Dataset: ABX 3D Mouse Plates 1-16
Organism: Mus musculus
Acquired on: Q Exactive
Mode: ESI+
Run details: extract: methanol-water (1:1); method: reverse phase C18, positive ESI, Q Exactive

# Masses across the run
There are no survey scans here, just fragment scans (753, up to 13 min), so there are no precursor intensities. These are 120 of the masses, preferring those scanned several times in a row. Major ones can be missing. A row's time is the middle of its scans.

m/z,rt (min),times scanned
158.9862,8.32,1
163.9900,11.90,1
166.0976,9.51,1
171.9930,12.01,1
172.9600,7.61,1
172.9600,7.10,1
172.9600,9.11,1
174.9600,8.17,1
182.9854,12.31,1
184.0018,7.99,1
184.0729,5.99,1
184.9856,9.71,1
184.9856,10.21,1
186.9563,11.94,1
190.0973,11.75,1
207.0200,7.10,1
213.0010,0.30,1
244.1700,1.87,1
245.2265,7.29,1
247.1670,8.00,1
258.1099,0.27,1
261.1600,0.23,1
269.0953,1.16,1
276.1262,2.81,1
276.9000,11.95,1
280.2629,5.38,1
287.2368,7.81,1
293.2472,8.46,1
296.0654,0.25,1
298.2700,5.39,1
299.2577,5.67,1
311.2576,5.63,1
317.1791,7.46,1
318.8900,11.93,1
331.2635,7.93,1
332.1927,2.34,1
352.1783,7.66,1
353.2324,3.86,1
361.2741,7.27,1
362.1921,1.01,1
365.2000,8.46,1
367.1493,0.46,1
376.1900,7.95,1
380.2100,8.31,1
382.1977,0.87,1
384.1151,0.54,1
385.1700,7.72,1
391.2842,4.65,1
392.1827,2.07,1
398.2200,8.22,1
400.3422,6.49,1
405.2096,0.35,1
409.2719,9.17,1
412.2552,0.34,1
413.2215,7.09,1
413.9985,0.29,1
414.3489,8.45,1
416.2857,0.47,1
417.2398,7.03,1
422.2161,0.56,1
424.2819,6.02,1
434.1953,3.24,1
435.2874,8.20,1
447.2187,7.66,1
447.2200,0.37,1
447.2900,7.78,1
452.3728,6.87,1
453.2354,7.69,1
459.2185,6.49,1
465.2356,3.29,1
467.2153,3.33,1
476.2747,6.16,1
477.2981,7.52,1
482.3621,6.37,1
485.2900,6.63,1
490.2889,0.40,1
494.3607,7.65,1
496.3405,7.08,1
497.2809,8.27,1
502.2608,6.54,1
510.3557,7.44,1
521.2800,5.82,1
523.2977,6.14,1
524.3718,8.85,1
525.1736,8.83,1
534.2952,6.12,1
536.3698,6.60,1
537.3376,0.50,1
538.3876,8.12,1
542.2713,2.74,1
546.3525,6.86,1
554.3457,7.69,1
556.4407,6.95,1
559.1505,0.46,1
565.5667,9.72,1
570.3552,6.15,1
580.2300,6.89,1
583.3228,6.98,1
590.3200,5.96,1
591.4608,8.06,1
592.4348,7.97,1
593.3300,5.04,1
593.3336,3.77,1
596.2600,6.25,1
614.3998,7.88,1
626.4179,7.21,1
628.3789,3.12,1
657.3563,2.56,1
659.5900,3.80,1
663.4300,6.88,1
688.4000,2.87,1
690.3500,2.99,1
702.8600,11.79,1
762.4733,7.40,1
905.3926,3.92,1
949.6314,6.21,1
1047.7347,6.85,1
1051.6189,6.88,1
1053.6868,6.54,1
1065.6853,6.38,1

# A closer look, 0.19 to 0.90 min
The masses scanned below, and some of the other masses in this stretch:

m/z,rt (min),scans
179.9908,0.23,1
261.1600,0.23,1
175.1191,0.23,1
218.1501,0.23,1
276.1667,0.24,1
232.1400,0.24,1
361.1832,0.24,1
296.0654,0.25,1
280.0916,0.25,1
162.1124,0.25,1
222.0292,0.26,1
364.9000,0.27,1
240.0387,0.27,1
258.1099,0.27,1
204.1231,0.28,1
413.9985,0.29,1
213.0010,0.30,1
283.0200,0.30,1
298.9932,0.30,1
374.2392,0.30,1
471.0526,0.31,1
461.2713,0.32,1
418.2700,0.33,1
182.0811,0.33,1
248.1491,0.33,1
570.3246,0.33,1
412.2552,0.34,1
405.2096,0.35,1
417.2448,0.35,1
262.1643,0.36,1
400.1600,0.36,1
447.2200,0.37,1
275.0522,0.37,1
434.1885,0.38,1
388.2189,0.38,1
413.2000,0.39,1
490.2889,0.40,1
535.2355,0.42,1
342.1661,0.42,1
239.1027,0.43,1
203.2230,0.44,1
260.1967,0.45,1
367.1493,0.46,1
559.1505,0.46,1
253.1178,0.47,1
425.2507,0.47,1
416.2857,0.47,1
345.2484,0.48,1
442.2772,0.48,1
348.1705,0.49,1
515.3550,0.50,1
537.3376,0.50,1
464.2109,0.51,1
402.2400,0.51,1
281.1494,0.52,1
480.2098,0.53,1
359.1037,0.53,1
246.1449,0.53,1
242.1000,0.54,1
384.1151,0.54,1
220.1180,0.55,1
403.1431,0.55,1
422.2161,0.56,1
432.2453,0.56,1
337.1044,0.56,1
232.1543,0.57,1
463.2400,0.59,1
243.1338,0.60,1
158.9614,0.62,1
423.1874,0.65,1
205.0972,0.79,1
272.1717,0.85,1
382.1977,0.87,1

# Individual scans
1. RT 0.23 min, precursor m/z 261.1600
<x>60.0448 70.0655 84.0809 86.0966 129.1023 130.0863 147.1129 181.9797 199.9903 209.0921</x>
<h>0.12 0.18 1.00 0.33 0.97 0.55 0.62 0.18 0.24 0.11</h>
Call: Ion C12H22FN2O3+; neutral C12H21FN2O3, RDBE 3; structure open.
Peak formulas, by exact mass: 60.0448 C2H6NO+; 70.0655 C4H8N+; 84.0809 C5H10N+; 86.0966 C5H12N+; 129.1023 C6H13N2O+; 130.0863 C6H12NO2+; 147.1129 C6H15N2O2+

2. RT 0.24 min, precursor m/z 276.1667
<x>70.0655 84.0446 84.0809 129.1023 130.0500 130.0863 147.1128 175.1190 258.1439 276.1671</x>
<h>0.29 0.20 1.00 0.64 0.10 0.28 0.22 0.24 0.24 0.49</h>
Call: Ion C10H22N5O4+, likely [M+H]+ of C10H21N5O4; structure open. Confidence 0.96. Likely class: Carboxylic acids and derivatives.
Ranked candidates for C10H21N5O4 [M+H]+: CC(O)C(N)C(=O)NC(CCCN=C(N)N)C(=O)O: 0.41; Arginylthreonine, CC(O)C(NC(=O)C(N)CCCNC(=N)N)C(=O)O: 0.14; not listed: 0.45
Peak formulas, by exact mass: 70.0655 C4H8N+; 84.0446 C4H6NO+; 84.0809 C5H10N+; 129.1023 C6H13N2O+; 130.0500 C5H8NO3+; 130.0863 C6H12NO2+; 147.1128 C6H15N2O2+; 175.1190 C6H15N4O2+; 276.1671 C10H22N5O4+ (precursor)

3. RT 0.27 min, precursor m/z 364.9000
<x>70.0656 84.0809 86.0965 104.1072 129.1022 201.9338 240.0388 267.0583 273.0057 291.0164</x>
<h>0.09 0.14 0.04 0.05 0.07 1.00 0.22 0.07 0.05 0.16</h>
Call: Fragments with one fitting formula: 129.1022 C6H13N2O+, 84.0809 C5H10N+, 70.0656 C4H8N+.

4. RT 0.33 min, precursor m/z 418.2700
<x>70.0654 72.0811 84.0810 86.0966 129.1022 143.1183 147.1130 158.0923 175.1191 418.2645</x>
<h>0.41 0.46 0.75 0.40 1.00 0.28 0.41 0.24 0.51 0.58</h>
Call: Fragments with one fitting formula: 158.0923 C6H12N3O2+, 147.1130 C6H15N2O2+, 143.1183 C7H15N2O+, 129.1022 C6H13N2O+, 86.0966 C5H12N+, 84.0810 C5H10N+, 72.0811 C4H10N+, 70.0654 C4H8N+.

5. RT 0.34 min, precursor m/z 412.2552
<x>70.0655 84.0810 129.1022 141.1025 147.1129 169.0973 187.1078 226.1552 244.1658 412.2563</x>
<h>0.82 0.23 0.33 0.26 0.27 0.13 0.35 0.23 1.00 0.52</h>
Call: Level 3: related to the [M+H]+ ion of prolylprolyllysine, NCCCCC(NC(=O)C1CCCN1C(=O)C1CCCN1)C(=O)O, with +C3H5NO (+71.0371 Da). That gives C19H33N5O5 ([M+H]+). The formula is firmer than the structure.
Peak formulas, by exact mass: 70.0655 C4H8N+; 84.0810 C5H10N+; 129.1022 C6H13N2O+; 141.1025 C7H13N2O+; 147.1129 C6H15N2O2+; 169.0973 C8H13N2O2+; 187.1078 C8H15N2O3+; 226.1552 C11H20N3O2+; 244.1658 C11H22N3O3+; 412.2563 C19H34N5O5+ (precursor)

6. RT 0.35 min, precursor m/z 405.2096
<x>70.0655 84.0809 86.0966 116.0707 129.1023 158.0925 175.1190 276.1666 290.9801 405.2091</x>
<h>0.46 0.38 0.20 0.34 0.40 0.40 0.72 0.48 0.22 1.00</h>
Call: Ion C15H29N6O7+, likely [M+H]+ of C15H28N6O7; structure open. Confidence 0.80. Likely class: Polypeptides. A better scan would help confirm this.
Ranked candidates for C15H28N6O7 [M+H]+: Thr-Glu-Arg, CC(O)C(N)C(=O)NC(CCC(=O)O)C(=O)NC(CCCN=C(N)N)C(=O)O: 0.36; not listed: 0.64
Peak formulas, by exact mass: 70.0655 C4H8N+; 84.0809 C5H10N+; 86.0966 C5H12N+; 116.0707 C5H10NO2+; 129.1023 C6H13N2O+; 158.0925 C6H12N3O2+; 175.1190 C6H15N4O2+; 276.1666 C10H22N5O4+; 405.2091 C15H29N6O7+ (precursor)

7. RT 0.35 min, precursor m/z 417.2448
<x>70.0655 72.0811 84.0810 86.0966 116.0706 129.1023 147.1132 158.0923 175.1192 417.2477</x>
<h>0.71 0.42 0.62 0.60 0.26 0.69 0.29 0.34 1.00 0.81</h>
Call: Ion C17H33N6O6+, likely [M+H]+ of C17H32N6O6; structure open. Confidence 0.98.
Peak formulas, by exact mass: 70.0655 C4H8N+; 72.0811 C4H10N+; 84.0810 C5H10N+; 86.0966 C5H12N+; 116.0706 C5H10NO2+; 129.1023 C6H13N2O+; 147.1132 C6H15N2O2+; 158.0923 C6H12N3O2+; 175.1192 C6H15N4O2+; 417.2477 C17H33N6O6+ (precursor)

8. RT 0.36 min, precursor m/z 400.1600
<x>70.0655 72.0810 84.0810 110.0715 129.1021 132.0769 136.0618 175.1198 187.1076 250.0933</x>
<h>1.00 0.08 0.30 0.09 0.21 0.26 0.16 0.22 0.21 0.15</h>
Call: Ion formula probably C19H22N5O5+. This ion alone may not settle the call. Confidence 0.69.
Peak formulas, by exact mass: 70.0655 C4H8N+; 72.0810 C4H10N+; 84.0810 C5H10N+; 110.0715 C5H8N3+; 129.1021 C6H13N2O+; 132.0769 C4H10N3O2+; 136.0618 C5H6N5+; 175.1198 C6H15N4O2+; 187.1076 C8H15N2O3+; 250.0933 C10H12N5O3+

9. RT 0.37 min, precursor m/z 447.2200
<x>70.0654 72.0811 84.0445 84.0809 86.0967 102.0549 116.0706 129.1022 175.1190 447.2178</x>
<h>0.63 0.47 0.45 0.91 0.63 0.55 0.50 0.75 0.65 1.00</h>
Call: Tentative formulas, best first: C17H31N6O8+ 0.41. Fragments with one fitting formula: 129.1022 C6H13N2O+, 116.0706 C5H10NO2+, 102.0549 C4H8NO2+, 86.0967 C5H12N+, 84.0809 C5H10N+, 84.0445 C4H6NO+, 72.0811 C4H10N+, 70.0654 C4H8N+.

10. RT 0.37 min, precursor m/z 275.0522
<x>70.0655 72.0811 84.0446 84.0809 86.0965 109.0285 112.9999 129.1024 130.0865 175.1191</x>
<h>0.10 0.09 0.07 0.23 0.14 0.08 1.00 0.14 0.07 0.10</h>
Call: Precursor loses C6H10O5 to 112.9999. Fragments with one fitting formula: 109.0285 C6H5O2+, 84.0809 C5H10N+, 84.0446 C4H6NO+, 72.0811 C4H10N+, 70.0655 C4H8N+.

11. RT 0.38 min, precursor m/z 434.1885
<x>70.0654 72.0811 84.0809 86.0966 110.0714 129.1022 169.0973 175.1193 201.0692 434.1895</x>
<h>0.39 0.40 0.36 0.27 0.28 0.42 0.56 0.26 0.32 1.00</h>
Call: Ion formula probably C16H28N5O9+. This ion alone may not settle the call. Confidence 0.86.
Peak formulas, by exact mass: 70.0654 C4H8N+; 72.0811 C4H10N+; 84.0809 C5H10N+; 86.0966 C5H12N+; 110.0714 C5H8N3+; 129.1022 C6H13N2O+; 169.0973 C8H13N2O2+; 175.1193 C6H15N4O2+; 434.1895 C16H28N5O9+ (precursor)

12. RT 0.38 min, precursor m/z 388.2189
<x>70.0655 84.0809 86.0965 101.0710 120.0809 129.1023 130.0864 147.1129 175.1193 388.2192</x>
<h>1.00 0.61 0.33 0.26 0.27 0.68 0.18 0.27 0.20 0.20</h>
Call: Tentatively Leu-Gln-Gln, CC(C)CC(N)C(=O)NC(CCC(N)=O)C(=O)NC(CCC(N)=O)C(=O)O or a related isomer (C16H29N5O6, [M+H]+). A better scan would help confirm this. Confidence 0.52.
Ranked candidates for C16H29N5O6 [M+H]+: Leu-Gln-Gln, CC(C)CC(N)C(=O)NC(CCC(N)=O)C(=O)NC(CCC(N)=O)C(=O)O: 0.16; not listed: 0.84
Peak formulas, by exact mass: 70.0655 C4H8N+; 84.0809 C5H10N+; 86.0965 C5H12N+; 101.0710 C4H9N2O+; 120.0809 C8H10N+; 129.1023 C6H13N2O+; 130.0864 C6H12NO2+; 147.1129 C6H15N2O2+; 175.1193 C6H15N4O2+; 388.2192 C16H30N5O6+ (precursor)

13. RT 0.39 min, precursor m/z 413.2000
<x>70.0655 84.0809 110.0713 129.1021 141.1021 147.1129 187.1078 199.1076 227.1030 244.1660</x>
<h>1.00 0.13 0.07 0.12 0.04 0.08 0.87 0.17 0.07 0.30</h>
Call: Fragments with one fitting formula: 147.1129 C6H15N2O2+, 129.1021 C6H13N2O+, 110.0713 C5H8N3+, 84.0809 C5H10N+, 70.0655 C4H8N+.

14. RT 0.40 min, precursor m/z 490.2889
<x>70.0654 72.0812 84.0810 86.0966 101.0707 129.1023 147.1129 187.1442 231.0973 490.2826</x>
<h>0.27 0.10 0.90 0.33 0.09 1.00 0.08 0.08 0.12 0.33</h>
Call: Ion C21H40N5O8+, likely [M+H]+ of C21H39N5O8; structure open. Confidence 0.84.
Peak formulas, by exact mass: 70.0654 C4H8N+; 72.0812 C4H10N+; 84.0810 C5H10N+; 86.0966 C5H12N+; 101.0707 C4H9N2O+; 129.1023 C6H13N2O+; 147.1129 C6H15N2O2+; 187.1442 C9H19N2O2+; 231.0973 C9H15N2O5+; 490.2826 C21H40N5O8+ (precursor)

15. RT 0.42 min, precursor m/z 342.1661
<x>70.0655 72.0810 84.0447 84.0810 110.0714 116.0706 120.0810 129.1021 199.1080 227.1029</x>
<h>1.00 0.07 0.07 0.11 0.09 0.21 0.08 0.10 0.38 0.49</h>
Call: [M+H]+ of C15H23N3O6; probably Pro-Glu-Pro, O=C(O)CCC(NC(=O)C1CCCN1)C(=O)N1CCCC1C(=O)O or a near isomer. Confidence 0.72.
Peak formulas, by exact mass: 70.0655 C4H8N+; 72.0810 C4H10N+; 84.0447 C4H6NO+; 84.0810 C5H10N+; 110.0714 C5H8N3+; 116.0706 C5H10NO2+; 120.0810 C8H10N+; 129.1021 C6H13N2O+; 199.1080 C9H15N2O3+; 227.1029 C10H15N2O4+

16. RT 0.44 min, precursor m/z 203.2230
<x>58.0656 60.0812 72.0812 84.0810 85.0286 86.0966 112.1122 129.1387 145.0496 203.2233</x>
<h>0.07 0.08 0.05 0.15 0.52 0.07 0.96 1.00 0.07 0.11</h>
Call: [M+H]+ of C10H26N4: Spermine, NCCCNCCCCNCCCN. Much of the strong signal is not assigned to this ion.

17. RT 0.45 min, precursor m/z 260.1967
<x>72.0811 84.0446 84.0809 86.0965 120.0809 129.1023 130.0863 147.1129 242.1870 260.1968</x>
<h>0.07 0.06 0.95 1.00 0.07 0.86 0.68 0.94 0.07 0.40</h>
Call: Ion C12H26N3O3+, likely [M+H]+ of C12H25N3O3; structure open. Confidence 0.99. Likely class: Carboxylic acids and derivatives.
Ranked candidates for C12H25N3O3 [M+H]+: isoleucyl-lysine, CCC(C)C(N)C(=O)NC(CCCCN)C(=O)O: 0.20; leucyllysine, CC(C)CC(N)C(=O)NC(CCCCN)C(=O)O: 0.12; not listed: 0.68
Peak formulas, by exact mass: 72.0811 C4H10N+; 84.0446 C4H6NO+; 84.0809 C5H10N+; 86.0965 C5H12N+; 120.0809 C8H10N+; 129.1023 C6H13N2O+; 130.0863 C6H12NO2+; 147.1129 C6H15N2O2+; 242.1870 C12H24N3O2+ (loss of H2O); 260.1968 C12H26N3O3+ (precursor)

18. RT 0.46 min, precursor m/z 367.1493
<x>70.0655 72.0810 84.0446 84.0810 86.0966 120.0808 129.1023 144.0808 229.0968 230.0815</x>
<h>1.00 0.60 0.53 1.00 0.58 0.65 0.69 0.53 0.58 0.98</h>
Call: Ion C17H23N2O7+, likely [M+H]+ of C17H22N2O7; structure open. Confidence 0.74.
Peak formulas, by exact mass: 70.0655 C4H8N+; 72.0810 C4H10N+; 84.0446 C4H6NO+; 84.0810 C5H10N+; 86.0966 C5H12N+; 120.0808 C8H10N+; 129.1023 C6H13N2O+; 144.0808 C10H10N+; 229.0968 C13H13N2O2+; 230.0815 C13H12NO3+

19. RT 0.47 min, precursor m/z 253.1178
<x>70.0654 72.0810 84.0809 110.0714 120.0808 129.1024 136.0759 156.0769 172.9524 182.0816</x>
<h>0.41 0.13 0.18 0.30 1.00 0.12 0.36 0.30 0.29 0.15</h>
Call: Ion C12H17N2O4+, likely [M+H]+ of C12H16N2O4; structure open. Confidence 0.84. Likely class: Carboxylic acids and derivatives.
Ranked candidates for C12H16N2O4 [M+H]+: CC(N)C(=O)NC(Cc1ccc(O)cc1)C(=O)O: 0.52; H-Beta-Ala-Tyr-OH, NCCC(=O)NC(Cc1ccc(O)cc1)C(=O)O: 0.05; not listed: 0.43
Peak formulas, by exact mass: 70.0654 C4H8N+; 72.0810 C4H10N+; 84.0809 C5H10N+; 120.0808 C8H10N+; 129.1024 C6H13N2O+; 136.0759 C8H10NO+; 182.0816 C9H12NO3+ (loss of C3H5NO)

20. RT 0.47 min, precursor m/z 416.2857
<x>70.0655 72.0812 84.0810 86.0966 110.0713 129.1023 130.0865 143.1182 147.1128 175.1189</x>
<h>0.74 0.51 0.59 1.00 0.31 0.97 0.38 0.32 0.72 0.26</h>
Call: Fragments with one fitting formula: 147.1128 C6H15N2O2+, 143.1182 C7H15N2O+, 130.0865 C6H12NO2+, 129.1023 C6H13N2O+, 110.0713 C5H8N3+, 86.0966 C5H12N+, 84.0810 C5H10N+, 72.0812 C4H10N+, 70.0655 C4H8N+.

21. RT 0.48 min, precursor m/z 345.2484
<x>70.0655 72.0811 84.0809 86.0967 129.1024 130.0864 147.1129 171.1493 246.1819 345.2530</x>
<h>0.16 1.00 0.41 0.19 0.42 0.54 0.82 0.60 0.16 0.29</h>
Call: Tentatively valylvalyllysine, CC(C)C(N)C(=O)NC(C(=O)NC(CCCCN)C(=O)O)C(C)C or a related isomer (C16H32N4O4, [M+H]+). Confidence 0.66. Likely class: Polypeptides.
Peak formulas, by exact mass: 70.0655 C4H8N+; 72.0811 C4H10N+; 84.0809 C5H10N+; 86.0967 C5H12N+; 129.1024 C6H13N2O+; 130.0864 C6H12NO2+; 147.1129 C6H15N2O2+; 171.1493 C9H19N2O+; 246.1819 C11H24N3O3+ (loss of C5H9NO); 345.2530 C16H33N4O4+ (precursor)

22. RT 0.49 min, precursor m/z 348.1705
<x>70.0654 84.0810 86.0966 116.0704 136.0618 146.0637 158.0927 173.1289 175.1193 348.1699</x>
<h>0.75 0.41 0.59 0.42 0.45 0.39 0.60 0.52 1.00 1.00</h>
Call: Ion formula probably C13H26N5O4S+. Confidence 0.68.
Peak formulas, by exact mass: 70.0654 C4H8N+; 84.0810 C5H10N+; 86.0966 C5H12N+; 116.0704 C5H10NO2+; 136.0618 C5H6N5+; 146.0637 C6H12NOS+; 158.0927 C6H12N3O2+; 173.1289 C8H17N2O2+; 175.1193 C6H15N4O2+; 348.1699 C13H26N5O4S+ (precursor)

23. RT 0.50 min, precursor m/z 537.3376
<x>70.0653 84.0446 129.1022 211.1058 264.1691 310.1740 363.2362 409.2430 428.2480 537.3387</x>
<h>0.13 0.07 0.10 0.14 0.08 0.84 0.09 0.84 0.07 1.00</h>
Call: Tentative formulas, best first: C25H49N2O10+ 0.20. Fragments with one fitting formula: 129.1022 C6H13N2O+, 84.0446 C4H6NO+, 70.0653 C4H8N+.

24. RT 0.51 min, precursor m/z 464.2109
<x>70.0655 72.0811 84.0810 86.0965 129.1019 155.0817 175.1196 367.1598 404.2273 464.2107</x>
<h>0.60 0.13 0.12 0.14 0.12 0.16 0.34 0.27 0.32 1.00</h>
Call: Ion C19H31N5NaO7+, likely [M+Na]+ of C19H31N5O7; structure open. Confidence 0.71.
Ranked candidates for C19H31N5O7 [M+Na]+: CC(NC(=O)C1CCCN1C(=O)C(C)NC(=O)C(N)CO)C(=O)N1CCCC1C(=O)O (in silico): 0.08; CC(N)C(=O)NC(CO)C(=O)N1CCCC1C(=O)NC(C)C(=O)N1CCCC1C(=O)O (in silico): 0.05; not listed: 0.87
Peak formulas, by exact mass: 70.0655 C4H8N+; 72.0811 C4H10N+; 84.0810 C5H10N+; 86.0965 C5H12N+; 129.1019 C6H13N2O+; 155.0817 C7H11N2O2+; 175.1196 C6H15N4O2+; 367.1598 C14H24N4NaO6+ (loss of C5H7NO); 464.2107 C19H31N5NaO7+ (precursor)

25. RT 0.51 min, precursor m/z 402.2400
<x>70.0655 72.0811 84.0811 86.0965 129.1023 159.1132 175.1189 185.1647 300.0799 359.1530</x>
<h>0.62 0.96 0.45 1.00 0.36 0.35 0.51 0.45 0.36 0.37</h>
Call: Fragments with one fitting formula: 159.1132 C7H15N2O2+, 129.1023 C6H13N2O+, 86.0965 C5H12N+, 84.0811 C5H10N+, 72.0811 C4H10N+, 70.0655 C4H8N+.

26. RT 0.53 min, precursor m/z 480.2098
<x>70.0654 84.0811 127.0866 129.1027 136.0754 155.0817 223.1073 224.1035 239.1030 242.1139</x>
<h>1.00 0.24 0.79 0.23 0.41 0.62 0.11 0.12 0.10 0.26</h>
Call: Ion C21H30N5O8+, likely [M+H]+ of C21H29N5O8; structure open. Confidence 0.88.
Ranked candidates for C21H29N5O8 [M+H]+: NCC(=O)N1CCCC1C(=O)NC(CO)C(=O)NC(Cc1ccc(O)cc1)C(=O)NCC(=O)O (in silico): 0.20; not listed: 0.80
Peak formulas, by exact mass: 70.0654 C4H8N+; 84.0811 C5H10N+; 127.0866 C6H11N2O+; 129.1027 C6H13N2O+; 136.0754 C8H10NO+; 155.0817 C7H11N2O2+; 223.1073 C11H15N2O3+; 224.1035 C10H14N3O3+; 239.1030 C11H15N2O4+; 242.1139 C10H16N3O4+

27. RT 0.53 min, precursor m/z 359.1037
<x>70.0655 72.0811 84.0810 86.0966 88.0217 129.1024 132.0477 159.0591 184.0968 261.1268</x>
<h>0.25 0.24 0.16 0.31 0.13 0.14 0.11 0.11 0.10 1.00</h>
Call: [M+H]+ of C11H23N2O7PS; best candidate, uncertain: Phosphopantetheine, CC(C)(COP(=O)(O)O)C(O)C(=O)NCCC(=O)NCCS. Confidence 0.68.
Ranked candidates for C11H23N2O7PS [M+H]+: Phosphopantetheine, CC(C)(COP(=O)(O)O)C(O)C(=O)NCCC(=O)NCCS: 0.68; 4'-Phosphopantetheine, CC(C)(COO[PH](=O)O)C(O)C(=O)NCCC(=O)NCCS: 0.06; CC(C)(CO)C(OP(=O)(O)O)C(=O)NCCC(=O)NCCS: 0.04; not listed: 0.22
Peak formulas, by exact mass: 70.0655 C4H8N+; 72.0811 C4H10N+; 84.0810 C5H10N+; 86.0966 C5H12N+; 88.0217 C3H6NS+; 129.1024 C6H13N2O+; 132.0477 C5H10NOS+; 159.0591 C6H11N2OS+; 184.0968 C9H14NO3+; 261.1268 C11H21N2O3S+ (loss of H3PO4)

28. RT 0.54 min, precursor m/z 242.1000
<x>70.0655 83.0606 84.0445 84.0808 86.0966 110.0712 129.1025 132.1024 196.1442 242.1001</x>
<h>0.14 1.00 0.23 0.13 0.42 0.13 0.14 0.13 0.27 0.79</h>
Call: Composition C9H17NNaO5+; not identified further.

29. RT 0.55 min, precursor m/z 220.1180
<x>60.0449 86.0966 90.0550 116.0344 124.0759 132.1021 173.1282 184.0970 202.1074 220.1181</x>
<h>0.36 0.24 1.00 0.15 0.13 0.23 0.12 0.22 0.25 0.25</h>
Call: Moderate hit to pantothenic acid, CC(C)(CO)C(O)C(=O)NCCC(=O)O; C9H17NO5 as [M+H]+. The formula is firmer than the structure.
Peak formulas, by exact mass: 86.0966 C5H12N+; 90.0550 C3H8NO2+; 116.0344 C4H6NO3+; 124.0759 C7H10NO+; 184.0970 C9H14NO3+ (loss of 2 H2O); 202.1074 C9H16NO4+ (loss of H2O); 220.1181 C9H18NO5+ (precursor)

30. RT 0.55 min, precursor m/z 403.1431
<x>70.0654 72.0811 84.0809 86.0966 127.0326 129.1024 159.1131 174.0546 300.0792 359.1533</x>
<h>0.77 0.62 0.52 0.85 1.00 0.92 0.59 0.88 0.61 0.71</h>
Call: Tentative formulas, best first: C19H23N4O4S+ 0.59. If right, neutral C19H22N4O4S, [M+H]+. Assuming C19H23N4O4S+: peaks explained: 359.1533 C18H23N4O2S+, 174.0546 C10H8NO2+, 159.1131 C7H15N2O2+, 129.1024 C6H13N2O+, 127.0326 C5H7N2S+, 86.0966 C5H12N+, 84.0809 C5H10N+, 72.0811 C4H10N+, 70.0654 C4H8N+. Precursor loses CO2 to 359.1533.

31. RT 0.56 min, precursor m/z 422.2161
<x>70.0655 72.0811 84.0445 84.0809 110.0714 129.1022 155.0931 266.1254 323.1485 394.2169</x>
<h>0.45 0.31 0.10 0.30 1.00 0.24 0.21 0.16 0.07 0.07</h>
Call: Composition C18H33KN5O4+; not identified further. This ion alone may not settle the call. Confidence 0.90.
Peak formulas, by exact mass: 70.0655 C4H8N+; 72.0811 C4H10N+; 84.0445 C4H6NO+; 84.0809 C5H10N+; 110.0714 C5H8N3+; 129.1022 C6H13N2O+; 155.0931 C6H11N4O+; 266.1254 C11H16N5O3+; 323.1485 C13H24KN4O3+ (loss of C5H9NO)

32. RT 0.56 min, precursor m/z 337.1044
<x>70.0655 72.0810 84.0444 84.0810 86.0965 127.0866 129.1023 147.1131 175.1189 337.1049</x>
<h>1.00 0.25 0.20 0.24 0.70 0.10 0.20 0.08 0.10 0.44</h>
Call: Fragments with one fitting formula: 129.1023 C6H13N2O+, 127.0866 C6H11N2O+, 86.0965 C5H12N+, 84.0810 C5H10N+, 84.0444 C4H6NO+, 72.0810 C4H10N+, 70.0655 C4H8N+.

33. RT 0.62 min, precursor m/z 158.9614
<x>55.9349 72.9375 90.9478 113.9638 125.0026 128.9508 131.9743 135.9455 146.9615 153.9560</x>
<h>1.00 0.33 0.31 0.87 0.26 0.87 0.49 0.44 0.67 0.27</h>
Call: Reads as salt cluster ion. Confidence 0.80.

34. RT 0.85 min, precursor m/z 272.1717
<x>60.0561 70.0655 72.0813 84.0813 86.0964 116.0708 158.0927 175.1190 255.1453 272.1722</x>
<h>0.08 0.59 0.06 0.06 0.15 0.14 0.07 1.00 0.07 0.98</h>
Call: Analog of 2-(2-amino-5-carbamimidamidopentanamido)-3-methylpentanoic acid (CCC(C)C(NC(=O)C(N)CCCN=C(N)N)C(=O)O); mass difference -16.0313, -CH4. So [M+H]+ of C11H21N5O3. The link is tentative.
Peak formulas, by exact mass: 70.0655 C4H8N+; 72.0813 C4H10N+; 84.0813 C5H10N+; 86.0964 C5H12N+; 116.0708 C5H10NO2+; 158.0927 C6H12N3O2+; 175.1190 C6H15N4O2+ (loss of C5H7NO); 255.1453 C11H19N4O3+ (loss of NH3); 272.1722 C11H22N5O3+ (precursor)

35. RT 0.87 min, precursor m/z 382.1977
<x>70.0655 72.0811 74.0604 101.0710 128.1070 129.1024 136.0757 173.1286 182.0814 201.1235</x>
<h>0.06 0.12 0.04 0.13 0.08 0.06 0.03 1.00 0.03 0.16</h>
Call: Tentatively Thr-Val-Tyr, CC(C)C(NC(=O)C(N)C(C)O)C(=O)NC(Cc1ccc(O)cc1)C(=O)O or a related isomer (C18H27N3O6, [M+H]+). Confidence 0.52.
Ranked candidates for C18H27N3O6 [M+H]+: Thr-Val-Tyr, CC(C)C(NC(=O)C(N)C(C)O)C(=O)NC(Cc1ccc(O)cc1)C(=O)O: 0.20; Val-Thr-Tyr, CC(C)C(N)C(=O)NC(C(=O)NC(Cc1ccc(O)cc1)C(=O)O)C(C)O: 0.05; Ser-Ile-Tyr, CCC(C)C(NC(=O)C(N)CO)C(=O)NC(Cc1ccc(O)cc1)C(=O)O: 0.05; not listed: 0.70
Peak formulas, by exact mass: 70.0655 C4H8N+; 72.0811 C4H10N+; 101.0710 C4H9N2O+; 128.1070 C7H14NO+; 129.1024 C6H13N2O+; 173.1286 C8H17N2O2+; 201.1235 C9H17N2O3+

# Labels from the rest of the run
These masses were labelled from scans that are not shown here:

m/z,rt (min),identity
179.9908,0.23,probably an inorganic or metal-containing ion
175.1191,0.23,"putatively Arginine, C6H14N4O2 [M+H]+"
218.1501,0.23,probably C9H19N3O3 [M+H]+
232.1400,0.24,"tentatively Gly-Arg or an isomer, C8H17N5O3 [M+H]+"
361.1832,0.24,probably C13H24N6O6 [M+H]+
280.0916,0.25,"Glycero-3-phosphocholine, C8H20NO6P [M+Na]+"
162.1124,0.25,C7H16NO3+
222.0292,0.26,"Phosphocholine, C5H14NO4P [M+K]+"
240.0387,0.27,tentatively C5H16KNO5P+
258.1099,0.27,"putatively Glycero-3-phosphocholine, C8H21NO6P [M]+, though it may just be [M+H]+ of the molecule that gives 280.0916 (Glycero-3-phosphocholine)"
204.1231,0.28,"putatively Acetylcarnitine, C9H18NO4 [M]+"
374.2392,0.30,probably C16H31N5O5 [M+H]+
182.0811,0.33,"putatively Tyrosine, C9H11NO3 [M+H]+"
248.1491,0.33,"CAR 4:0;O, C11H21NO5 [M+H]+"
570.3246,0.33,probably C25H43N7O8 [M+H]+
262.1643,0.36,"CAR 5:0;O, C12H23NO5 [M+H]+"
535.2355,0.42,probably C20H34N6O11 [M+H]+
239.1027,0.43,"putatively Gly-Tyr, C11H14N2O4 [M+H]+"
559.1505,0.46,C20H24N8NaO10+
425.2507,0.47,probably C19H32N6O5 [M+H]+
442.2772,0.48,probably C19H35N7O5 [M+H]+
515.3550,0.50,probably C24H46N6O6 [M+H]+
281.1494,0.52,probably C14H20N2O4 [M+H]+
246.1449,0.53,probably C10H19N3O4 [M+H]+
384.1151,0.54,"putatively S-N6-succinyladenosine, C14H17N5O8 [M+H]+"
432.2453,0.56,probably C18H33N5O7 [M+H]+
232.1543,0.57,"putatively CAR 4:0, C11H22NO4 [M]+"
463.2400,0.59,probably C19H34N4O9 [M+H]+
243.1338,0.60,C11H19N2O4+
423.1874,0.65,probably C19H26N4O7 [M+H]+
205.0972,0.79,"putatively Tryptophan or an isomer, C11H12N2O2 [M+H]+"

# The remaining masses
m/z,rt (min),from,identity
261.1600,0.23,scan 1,C12H22FN2O3+
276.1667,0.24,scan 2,probably C10H21N5O4 [M+H]+
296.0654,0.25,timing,probably [M+K]+ of the molecule that gives 280.0916 (Glycero-3-phosphocholine)
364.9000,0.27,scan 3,unknown
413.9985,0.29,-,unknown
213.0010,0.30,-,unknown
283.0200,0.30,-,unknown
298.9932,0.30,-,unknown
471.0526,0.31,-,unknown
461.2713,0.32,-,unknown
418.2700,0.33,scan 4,unknown
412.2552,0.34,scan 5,probably C19H33N5O5 [M+H]+
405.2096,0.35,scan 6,probably C15H28N6O7 [M+H]+
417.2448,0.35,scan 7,probably C17H32N6O6 [M+H]+
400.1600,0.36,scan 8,tentatively C19H22N5O5+
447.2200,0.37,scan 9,unknown
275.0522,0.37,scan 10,unknown
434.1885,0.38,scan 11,tentatively C16H28N5O9+
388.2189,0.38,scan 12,"tentatively Leu-Gln-Gln or an isomer, C16H29N5O6 [M+H]+"
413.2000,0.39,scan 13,unknown
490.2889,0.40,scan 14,probably C21H39N5O8 [M+H]+
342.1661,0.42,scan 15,"likely Pro-Glu-Pro or an isomer, C15H23N3O6 [M+H]+"
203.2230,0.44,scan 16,"likely Spermine, C10H26N4 [M+H]+ (the spectrum may be mixed)"
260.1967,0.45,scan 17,probably C12H25N3O3 [M+H]+
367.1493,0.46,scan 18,probably C17H22N2O7 [M+H]+
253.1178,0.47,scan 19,probably C12H16N2O4 [M+H]+
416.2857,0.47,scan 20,unknown
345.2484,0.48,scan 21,"tentatively valylvalyllysine or an isomer, C16H32N4O4 [M+H]+"
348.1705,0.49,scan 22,tentatively C13H26N5O4S+
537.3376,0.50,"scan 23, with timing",probably [M+Na]+ of the molecule that gives 515.3550 (C24H46N6O6)
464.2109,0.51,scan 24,probably C19H31N5O7 [M+Na]+
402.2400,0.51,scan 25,unknown
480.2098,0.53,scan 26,probably C21H29N5O8 [M+H]+
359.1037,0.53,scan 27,"tentatively Phosphopantetheine, C11H23N2O7PS [M+H]+"
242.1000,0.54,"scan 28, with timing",probably [M+Na]+ of the molecule that gives 220.1180 (tentatively pantothenic acid or an isomer)
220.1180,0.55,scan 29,"tentatively pantothenic acid or an isomer, C9H17NO5 [M+H]+"
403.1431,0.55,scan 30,unknown
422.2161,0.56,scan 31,probably C18H33KN5O4+
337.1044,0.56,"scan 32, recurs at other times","unknown (perhaps background, or a peak's tail)"
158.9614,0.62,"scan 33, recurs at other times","probably a salt cluster ion (perhaps background, or a peak's tail)"
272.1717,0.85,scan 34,probably C11H21N5O3 [M+H]+
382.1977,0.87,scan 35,"tentatively Thr-Val-Tyr or an isomer, C18H27N3O6 [M+H]+"

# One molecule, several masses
- At 0.25 min, 2 masses probably come from one molecule, Glycero-3-phosphocholine (C8H20NO6P): 280.0916 [M+Na]+ and 296.0654 [M+K]+.
- At 0.50 min, 2 masses probably come from one molecule, C24H46N6O6: 515.3550 [M+H]+ and 537.3376 [M+Na]+.
- At 0.55 min, 2 masses probably come from one molecule, tentatively pantothenic acid or an isomer (C9H17NO5): 220.1180 [M+H]+ and 242.1000 [M+Na]+.